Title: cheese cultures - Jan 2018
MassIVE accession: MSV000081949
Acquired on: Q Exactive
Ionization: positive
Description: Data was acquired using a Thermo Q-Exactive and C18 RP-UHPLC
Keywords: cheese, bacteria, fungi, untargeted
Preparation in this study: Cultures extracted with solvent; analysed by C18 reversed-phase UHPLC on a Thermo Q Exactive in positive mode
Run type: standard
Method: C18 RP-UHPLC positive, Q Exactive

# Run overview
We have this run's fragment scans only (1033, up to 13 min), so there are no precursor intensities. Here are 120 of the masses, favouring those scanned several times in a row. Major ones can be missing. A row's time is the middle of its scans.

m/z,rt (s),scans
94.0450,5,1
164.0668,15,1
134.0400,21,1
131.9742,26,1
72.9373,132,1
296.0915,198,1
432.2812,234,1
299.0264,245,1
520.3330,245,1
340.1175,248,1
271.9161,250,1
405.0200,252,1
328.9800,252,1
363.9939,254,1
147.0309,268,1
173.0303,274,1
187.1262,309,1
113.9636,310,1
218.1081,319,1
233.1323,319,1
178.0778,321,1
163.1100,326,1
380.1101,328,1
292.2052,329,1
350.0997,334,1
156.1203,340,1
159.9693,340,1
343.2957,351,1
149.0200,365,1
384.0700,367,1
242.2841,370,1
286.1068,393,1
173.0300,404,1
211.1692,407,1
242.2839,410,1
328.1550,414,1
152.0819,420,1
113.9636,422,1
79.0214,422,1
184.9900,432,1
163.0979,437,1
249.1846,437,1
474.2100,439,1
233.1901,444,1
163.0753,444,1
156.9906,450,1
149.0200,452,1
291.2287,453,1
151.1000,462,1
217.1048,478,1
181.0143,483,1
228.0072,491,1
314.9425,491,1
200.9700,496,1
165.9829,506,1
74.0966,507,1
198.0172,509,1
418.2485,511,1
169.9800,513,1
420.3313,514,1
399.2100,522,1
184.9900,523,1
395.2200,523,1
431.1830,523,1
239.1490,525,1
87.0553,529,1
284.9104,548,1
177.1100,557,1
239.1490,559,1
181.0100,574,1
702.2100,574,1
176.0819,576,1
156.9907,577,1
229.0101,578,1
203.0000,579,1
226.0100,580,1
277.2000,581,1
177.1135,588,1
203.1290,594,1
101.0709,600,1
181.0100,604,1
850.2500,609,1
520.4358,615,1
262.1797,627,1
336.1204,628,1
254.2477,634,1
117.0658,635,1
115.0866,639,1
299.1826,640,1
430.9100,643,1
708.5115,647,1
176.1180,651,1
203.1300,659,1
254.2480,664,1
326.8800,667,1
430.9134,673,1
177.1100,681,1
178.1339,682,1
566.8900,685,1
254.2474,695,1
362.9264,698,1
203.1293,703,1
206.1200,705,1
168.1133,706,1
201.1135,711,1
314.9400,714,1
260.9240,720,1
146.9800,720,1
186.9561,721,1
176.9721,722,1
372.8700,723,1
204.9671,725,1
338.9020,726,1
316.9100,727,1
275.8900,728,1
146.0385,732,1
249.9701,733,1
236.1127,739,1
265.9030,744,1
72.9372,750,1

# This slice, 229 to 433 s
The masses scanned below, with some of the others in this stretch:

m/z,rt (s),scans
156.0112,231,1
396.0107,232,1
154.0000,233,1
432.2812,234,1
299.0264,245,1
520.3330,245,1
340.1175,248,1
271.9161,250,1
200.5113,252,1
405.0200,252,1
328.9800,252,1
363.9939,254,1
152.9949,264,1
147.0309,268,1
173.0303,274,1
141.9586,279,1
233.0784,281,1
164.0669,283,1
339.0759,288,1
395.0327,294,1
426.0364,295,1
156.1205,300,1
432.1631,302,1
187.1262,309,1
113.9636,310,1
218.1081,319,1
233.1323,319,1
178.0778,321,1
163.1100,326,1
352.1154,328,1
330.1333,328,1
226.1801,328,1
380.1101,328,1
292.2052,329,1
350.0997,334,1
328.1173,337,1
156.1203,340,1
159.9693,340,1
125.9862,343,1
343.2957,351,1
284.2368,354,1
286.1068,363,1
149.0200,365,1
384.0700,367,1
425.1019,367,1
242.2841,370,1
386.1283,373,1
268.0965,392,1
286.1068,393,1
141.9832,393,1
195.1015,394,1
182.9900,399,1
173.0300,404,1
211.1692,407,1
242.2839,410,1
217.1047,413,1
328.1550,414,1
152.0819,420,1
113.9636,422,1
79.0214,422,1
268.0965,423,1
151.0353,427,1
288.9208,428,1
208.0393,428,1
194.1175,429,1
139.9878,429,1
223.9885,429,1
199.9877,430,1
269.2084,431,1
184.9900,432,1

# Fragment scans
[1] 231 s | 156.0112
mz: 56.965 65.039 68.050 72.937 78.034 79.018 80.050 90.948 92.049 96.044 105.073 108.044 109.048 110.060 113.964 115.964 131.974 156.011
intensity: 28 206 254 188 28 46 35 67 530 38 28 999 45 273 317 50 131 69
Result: Ion formula C6H6NO2S+; adduct and structure open. Confidence 0.92.
Peak formulas, by exact mass: 65.039 = C5H5+ loss of CHNO2S; 68.050 = C4H6N+ loss of C2O2S; 79.018 = C5H3O+ loss of CH3NOS; 92.049 = C6H6N+ loss of O2S; 108.044 = C6H6NO+ loss of OS; 113.964 = C3NO2S+ loss of C3H6; 156.011 = precursor

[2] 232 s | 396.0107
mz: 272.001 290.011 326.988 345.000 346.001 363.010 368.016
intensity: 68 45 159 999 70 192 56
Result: Candidate ion formulas, none certain: C15H11FN3O5S2+, score 0.16. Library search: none.

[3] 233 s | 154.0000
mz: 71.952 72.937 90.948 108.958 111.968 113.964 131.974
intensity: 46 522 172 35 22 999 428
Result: Likely inorganic or metal-containing ion. Confidence 0.65.

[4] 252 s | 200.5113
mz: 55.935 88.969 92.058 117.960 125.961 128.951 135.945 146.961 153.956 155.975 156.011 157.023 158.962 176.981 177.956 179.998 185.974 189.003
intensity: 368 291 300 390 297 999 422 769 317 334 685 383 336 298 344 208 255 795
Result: Likely inorganic or metal-containing ion. Confidence 0.80.

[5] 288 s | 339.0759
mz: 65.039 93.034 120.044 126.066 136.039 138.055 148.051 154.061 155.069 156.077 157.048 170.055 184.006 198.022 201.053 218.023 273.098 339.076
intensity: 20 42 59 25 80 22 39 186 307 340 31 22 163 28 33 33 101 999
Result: C13H15N4O5S+; most likely C13H14N4O5S as [M+H]+. No structure assigned. Confidence 1.00. Class: Benzene and substituted derivatives.
Chance of each structure for C13H14N4O5S [M+H]+: COc1cc(NS(=O)(=O)c2ccc(NC=O)cc2)nc(OC)n1 (49%); COc1cc(OC)nc(NS(=O)(=O)c2ccc(NC=O)cc2)n1 (in silico) (6%); none of these (45%)
Peak formulas, by exact mass: 65.039 = C5H5+; 93.034 = C6H5O+; 120.044 = C7H6NO+; 126.066 = C5H8N3O+; 136.039 = C7H6NO2+; 138.055 = C7H8NO2+; 148.051 = C7H6N3O+; 154.061 = C6H8N3O2+; 155.069 = C6H9N3O2+•; 156.077 = C6H10N3O2+; 170.055 = C6H8N3O3+; 184.006 = C7H6NO3S+; 198.022 = C8H8NO3S+; 218.023 = C6H8N3O4S+; 273.098 = C13H13N4O3+ loss of H2O2S; 339.076 = precursor

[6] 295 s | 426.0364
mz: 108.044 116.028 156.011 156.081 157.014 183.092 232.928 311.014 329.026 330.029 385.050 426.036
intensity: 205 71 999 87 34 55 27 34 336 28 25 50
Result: C15H16N5O4S3+; most likely C15H15N5O4S3 as [M+H]+. No structure assigned. Confidence 0.99. Class: Benzene and substituted derivatives.
Chance of each structure for C15H15N5O4S3 [M+H]+: Cc1nnc(NS(=O)(=O)c2ccc(NS(=O)(=O)c3ccc(N)cc3)cc2)s1 (in silico) (22%); none of these (78%)
Peak formulas, by exact mass: 108.044 = C6H6NO+; 116.028 = C3H6N3S+; 156.011 = C6H6NO2S+; 156.081 = C11H10N+; 329.026 = C10H11N5O4S2+•; 426.036 = precursor

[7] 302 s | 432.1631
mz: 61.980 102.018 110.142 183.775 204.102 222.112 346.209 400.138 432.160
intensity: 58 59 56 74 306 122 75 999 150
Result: Precursor loses CH4O to 400.138. Formula: undetermined. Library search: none.

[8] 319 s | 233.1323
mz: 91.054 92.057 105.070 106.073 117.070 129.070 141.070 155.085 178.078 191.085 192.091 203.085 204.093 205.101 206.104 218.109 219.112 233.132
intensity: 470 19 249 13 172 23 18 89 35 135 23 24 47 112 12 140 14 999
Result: Ion formula C18H17+; adduct and structure open. Confidence 1.00.
Peak formulas, by exact mass: 91.054 = C7H7+; 105.070 = C8H9+; 117.070 = C9H9+; 129.070 = C10H9+; 155.085 = C12H11+ loss of C6H6; 191.085 = C15H11+ loss of C3H6; 203.085 = C16H11+ loss of C2H6; 204.093 = C16H12+•; 205.101 = C16H13+ loss of C2H4; 218.109 = C17H14+•; 233.132 = precursor

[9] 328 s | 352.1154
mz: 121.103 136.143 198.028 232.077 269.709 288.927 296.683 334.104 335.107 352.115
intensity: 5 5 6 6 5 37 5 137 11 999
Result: C18H19NNaO5+; most likely C18H19NO5 as [M+Na]+. No structure assigned. This ion alone may not settle the call. Confidence 0.91.
Peak formulas, by exact mass: 334.104 = C18H17NNaO4+ loss of H2O; 352.115 = precursor

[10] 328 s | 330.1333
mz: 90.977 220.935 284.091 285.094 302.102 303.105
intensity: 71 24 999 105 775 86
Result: Comes out with scan 9, and the two masses fit one molecule, C18H19NO5, as [M+Na]+ there and [M+H]+ here. That would make the ion C18H20NO5+.
Peak formulas, by exact mass: 284.091 = C16H14NO4+ loss of C2H6O; 302.102 = C16H16NO5+ loss of C2H4

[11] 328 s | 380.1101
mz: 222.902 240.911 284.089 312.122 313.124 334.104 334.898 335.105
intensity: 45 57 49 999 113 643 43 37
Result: C19H19NNaO6+; most likely C19H19NO6 as [M+Na]+. No structure assigned. This ion alone may not settle the call. Confidence 0.80.
Peak formulas, by exact mass: 284.089 = C14H15NNaO4+ loss of C5H4O2; 334.104 = C18H17NNaO4+ loss of CH2O2

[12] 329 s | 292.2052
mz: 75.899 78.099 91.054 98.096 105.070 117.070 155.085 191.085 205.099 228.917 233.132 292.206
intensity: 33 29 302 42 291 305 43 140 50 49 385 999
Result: C21H26N+; most likely C21H25N as [M+H]+. No structure assigned. Confidence 0.97. Class: Dibenzocycloheptenes.
Chance of each structure: CCN(C)CCC=C1c2ccccc2CCc2ccccc21 as [M+H]+ (44%); CC(C)NCCC=C1c2ccccc2CCc2ccccc21 as [M+H]+ (17%); C[N+](C)(C)CCC=C1c2ccccc2CCc2ccccc21 as [M]+ (6%); none of these (33%)
Peak formulas, by exact mass: 91.054 = C7H7+; 98.096 = C6H12N+; 105.070 = C8H9+; 117.070 = C9H9+; 155.085 = C12H11+; 191.085 = C15H11+; 233.132 = C18H17+ loss of C3H9N; 292.206 = precursor

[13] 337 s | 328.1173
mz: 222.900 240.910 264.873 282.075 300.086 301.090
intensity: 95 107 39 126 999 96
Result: C18H18NO5+; most likely C18H17NO5 as [M+H]+. No structure assigned. Confidence 0.92.
Peak formulas, by exact mass: 282.075 = C16H12NO4+ loss of C2H6O; 300.086 = C16H14NO5+ loss of C2H4

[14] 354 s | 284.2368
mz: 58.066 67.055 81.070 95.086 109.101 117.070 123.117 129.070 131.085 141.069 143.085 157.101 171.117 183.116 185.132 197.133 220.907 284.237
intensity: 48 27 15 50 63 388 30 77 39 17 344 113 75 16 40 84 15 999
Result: C20H30N+; most likely C20H29N as [M+H]+. No structure assigned. Confidence 0.90.
Chance of each structure for C20H29N [M+H]+: CN(C)CCC=C1c2ccccc2CCC2CCCCC12 (28%); none of these (72%)
Peak formulas, by exact mass: 58.066 = C3H8N+; 67.055 = C5H7+; 95.086 = C7H11+; 109.101 = C8H13+; 117.070 = C9H9+; 123.117 = C9H15+; 129.070 = C10H9+; 131.085 = C10H11+; 141.069 = C11H9+; 143.085 = C11H11+; 157.101 = C12H13+; 171.117 = C13H15+; 183.116 = C14H15+; 185.132 = C14H17+ loss of C6H13N; 197.133 = C15H17+ loss of C5H13N; 284.237 = precursor

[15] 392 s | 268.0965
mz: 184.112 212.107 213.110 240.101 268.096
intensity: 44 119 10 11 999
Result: Ion formula C16H14NO3+; adduct and structure open. Confidence 0.99. Class: Coumarins and derivatives.
Peak formulas, by exact mass: 184.112 = C13H14N+ loss of C3O3; 212.107 = C14H14NO+ loss of C2O2; 240.101 = C15H14NO2+ loss of CO; 268.096 = precursor

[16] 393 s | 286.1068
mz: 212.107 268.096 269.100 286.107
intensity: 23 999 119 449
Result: Tentatively Coumarin 343, O=C(O)c1cc2cc3c4c(c2oc1=O)CCCN4CCC3 or a related isomer (C16H15NO4, [M+H]+). Confidence 0.52. Class: Coumarins and derivatives.
Chance of each structure for C16H15NO4 [M+H]+: Coumarin 343, O=C(O)c1cc2cc3c4c(c2oc1=O)CCCN4CCC3 (45%); none of these (55%)
Peak formulas, by exact mass: 268.096 = C16H14NO3+ loss of H2O; 286.107 = precursor

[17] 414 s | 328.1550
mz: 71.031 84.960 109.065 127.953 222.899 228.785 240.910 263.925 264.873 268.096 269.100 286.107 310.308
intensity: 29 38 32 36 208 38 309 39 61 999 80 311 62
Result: C19H22NO4+; most likely C19H21NO4 as [M+H]+. No structure assigned. Confidence 0.93.
Chance of each structure for C19H21NO4 [M+H]+: CC(C)OC(=O)c1cc2cc3c4c(c2oc1=O)CCCN4CCC3 (41%); none of these (59%)
Peak formulas, by exact mass: 268.096 = C16H14NO3+ loss of C3H8O; 286.107 = C16H16NO4+ loss of C3H6

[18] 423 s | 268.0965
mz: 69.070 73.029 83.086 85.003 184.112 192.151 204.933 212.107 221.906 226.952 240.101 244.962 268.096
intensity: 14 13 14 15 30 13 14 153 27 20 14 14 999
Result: Ion formula C16H14NO3+; adduct and structure open. Confidence 0.93. Class: Coumarins and derivatives.
Peak formulas, by exact mass: 73.029 = C3H5O2+; 184.112 = C13H14N+ loss of C3O3; 212.107 = C14H14NO+ loss of C2O2; 240.101 = C15H14NO2+ loss of CO; 268.096 = precursor

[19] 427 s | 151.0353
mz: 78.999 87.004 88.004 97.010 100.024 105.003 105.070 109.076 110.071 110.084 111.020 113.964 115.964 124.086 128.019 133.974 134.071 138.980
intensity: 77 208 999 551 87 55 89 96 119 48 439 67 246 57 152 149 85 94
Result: Formula: undetermined. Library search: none.

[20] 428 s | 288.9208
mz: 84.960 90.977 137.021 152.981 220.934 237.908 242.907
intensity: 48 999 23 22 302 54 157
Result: Likely inorganic or metal-containing ion. Confidence 0.80.

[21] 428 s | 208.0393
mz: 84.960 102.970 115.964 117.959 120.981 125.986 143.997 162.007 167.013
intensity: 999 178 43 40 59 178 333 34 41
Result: Reads as calcium adduct ion (CaC7H10N3O2+). Confidence 0.80.

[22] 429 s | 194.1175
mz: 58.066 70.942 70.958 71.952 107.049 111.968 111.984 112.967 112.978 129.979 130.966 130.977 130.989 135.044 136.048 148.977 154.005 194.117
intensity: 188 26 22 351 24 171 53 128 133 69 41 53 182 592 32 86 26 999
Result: C11H16NO2+; most likely C11H16NO2 as [M]+. No structure assigned.

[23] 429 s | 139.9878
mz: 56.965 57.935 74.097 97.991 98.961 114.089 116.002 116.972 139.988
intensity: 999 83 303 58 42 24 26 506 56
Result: Likely inorganic or metal-containing ion. Confidence 0.80.

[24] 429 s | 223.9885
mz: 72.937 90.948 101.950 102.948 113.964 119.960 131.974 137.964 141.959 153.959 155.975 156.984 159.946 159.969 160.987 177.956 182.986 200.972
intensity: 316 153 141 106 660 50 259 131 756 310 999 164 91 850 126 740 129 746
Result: Likely inorganic or metal-containing ion. Confidence 0.80.

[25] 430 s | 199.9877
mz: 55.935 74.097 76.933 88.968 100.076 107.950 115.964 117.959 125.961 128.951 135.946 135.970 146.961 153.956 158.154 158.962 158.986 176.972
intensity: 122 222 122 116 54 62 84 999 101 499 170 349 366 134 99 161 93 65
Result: Likely inorganic or metal-containing ion. Confidence 0.80.

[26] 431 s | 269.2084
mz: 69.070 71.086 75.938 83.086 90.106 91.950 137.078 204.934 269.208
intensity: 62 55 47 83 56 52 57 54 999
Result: Tentative composition C14H30NaO3+.

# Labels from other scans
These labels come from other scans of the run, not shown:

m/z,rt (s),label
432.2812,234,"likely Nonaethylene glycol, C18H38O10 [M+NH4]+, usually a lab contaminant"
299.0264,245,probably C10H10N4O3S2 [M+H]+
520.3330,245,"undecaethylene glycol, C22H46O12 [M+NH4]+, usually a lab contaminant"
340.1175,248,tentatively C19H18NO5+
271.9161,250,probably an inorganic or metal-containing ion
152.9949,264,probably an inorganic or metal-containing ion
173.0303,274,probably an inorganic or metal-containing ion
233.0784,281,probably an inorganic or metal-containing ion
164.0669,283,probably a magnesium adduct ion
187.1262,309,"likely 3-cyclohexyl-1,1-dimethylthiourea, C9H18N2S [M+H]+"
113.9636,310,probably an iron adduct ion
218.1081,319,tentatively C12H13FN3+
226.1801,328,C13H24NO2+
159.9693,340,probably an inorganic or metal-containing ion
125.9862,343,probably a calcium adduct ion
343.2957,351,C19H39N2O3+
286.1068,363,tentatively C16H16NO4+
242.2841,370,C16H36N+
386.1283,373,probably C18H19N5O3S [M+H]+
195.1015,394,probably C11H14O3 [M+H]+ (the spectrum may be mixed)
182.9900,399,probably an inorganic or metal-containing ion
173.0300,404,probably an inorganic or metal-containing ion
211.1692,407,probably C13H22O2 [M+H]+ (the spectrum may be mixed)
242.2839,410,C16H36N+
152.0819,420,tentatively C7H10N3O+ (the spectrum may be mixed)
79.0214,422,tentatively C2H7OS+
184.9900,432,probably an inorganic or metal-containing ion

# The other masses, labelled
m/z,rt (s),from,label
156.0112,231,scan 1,C6H6NO2S+
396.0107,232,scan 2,unknown
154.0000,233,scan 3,probably an inorganic or metal-containing ion
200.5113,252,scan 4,probably an inorganic or metal-containing ion
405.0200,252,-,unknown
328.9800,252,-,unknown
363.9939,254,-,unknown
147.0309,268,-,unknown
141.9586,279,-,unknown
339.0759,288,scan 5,probably C13H14N4O5S [M+H]+
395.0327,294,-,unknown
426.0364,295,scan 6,probably C15H15N5O4S3 [M+H]+
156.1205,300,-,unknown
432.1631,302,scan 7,unknown
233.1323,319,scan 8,C18H17+
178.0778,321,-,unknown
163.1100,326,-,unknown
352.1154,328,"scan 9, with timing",probably [M+Na]+ of the molecule that gives 330.1333 (C18H19NO5)
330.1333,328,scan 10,probably C18H19NO5 [M+H]+
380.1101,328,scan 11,probably C19H19NO6 [M+Na]+
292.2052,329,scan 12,probably C21H25N [M+H]+
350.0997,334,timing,probably [M+Na]+ of the molecule that gives 328.1173 (C18H17NO5)
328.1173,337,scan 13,probably C18H17NO5 [M+H]+
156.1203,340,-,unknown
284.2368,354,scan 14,probably C20H29N [M+H]+
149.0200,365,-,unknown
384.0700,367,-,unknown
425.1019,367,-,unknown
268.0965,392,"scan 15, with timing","probably [M+H-H2O]+ of the molecule that gives 286.1068 (tentatively Coumarin 343 or an isomer), usually a lab contaminant"
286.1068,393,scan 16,"tentatively Coumarin 343 or an isomer, C16H15NO4 [M+H]+, usually a lab contaminant"
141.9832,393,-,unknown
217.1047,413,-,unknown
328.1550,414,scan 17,probably C19H21NO4 [M+H]+
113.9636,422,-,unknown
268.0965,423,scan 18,C16H14NO3+
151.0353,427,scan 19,unknown
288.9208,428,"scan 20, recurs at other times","probably an inorganic or metal-containing ion (perhaps background, or a peak's tail)"
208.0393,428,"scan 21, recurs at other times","probably a calcium adduct ion (perhaps background, or a peak's tail)"
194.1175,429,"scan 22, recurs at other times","probably C11H16NO2 [M]+ (perhaps background, or a peak's tail)"
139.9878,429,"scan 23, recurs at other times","probably an inorganic or metal-containing ion (perhaps background, or a peak's tail)"
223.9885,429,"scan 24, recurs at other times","probably an inorganic or metal-containing ion (perhaps background, or a peak's tail)"
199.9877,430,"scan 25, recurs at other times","probably an inorganic or metal-containing ion (perhaps background, or a peak's tail)"
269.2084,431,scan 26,tentatively C14H30NaO3+

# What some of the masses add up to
- At 328 s, 2 masses probably come from one molecule, C18H19NO5: 330.1333 [M+H]+ and 352.1154 [M+Na]+.
- At 337 s, 2 masses probably come from one molecule, C18H17NO5: 328.1173 [M+H]+ and 350.0997 [M+Na]+.
- At 393 s, 2 masses probably come from one molecule, tentatively Coumarin 343 or an isomer (C16H15NO4), usually a lab contaminant: 286.1068 [M+H]+ and 268.0965 [M+H-H2O]+.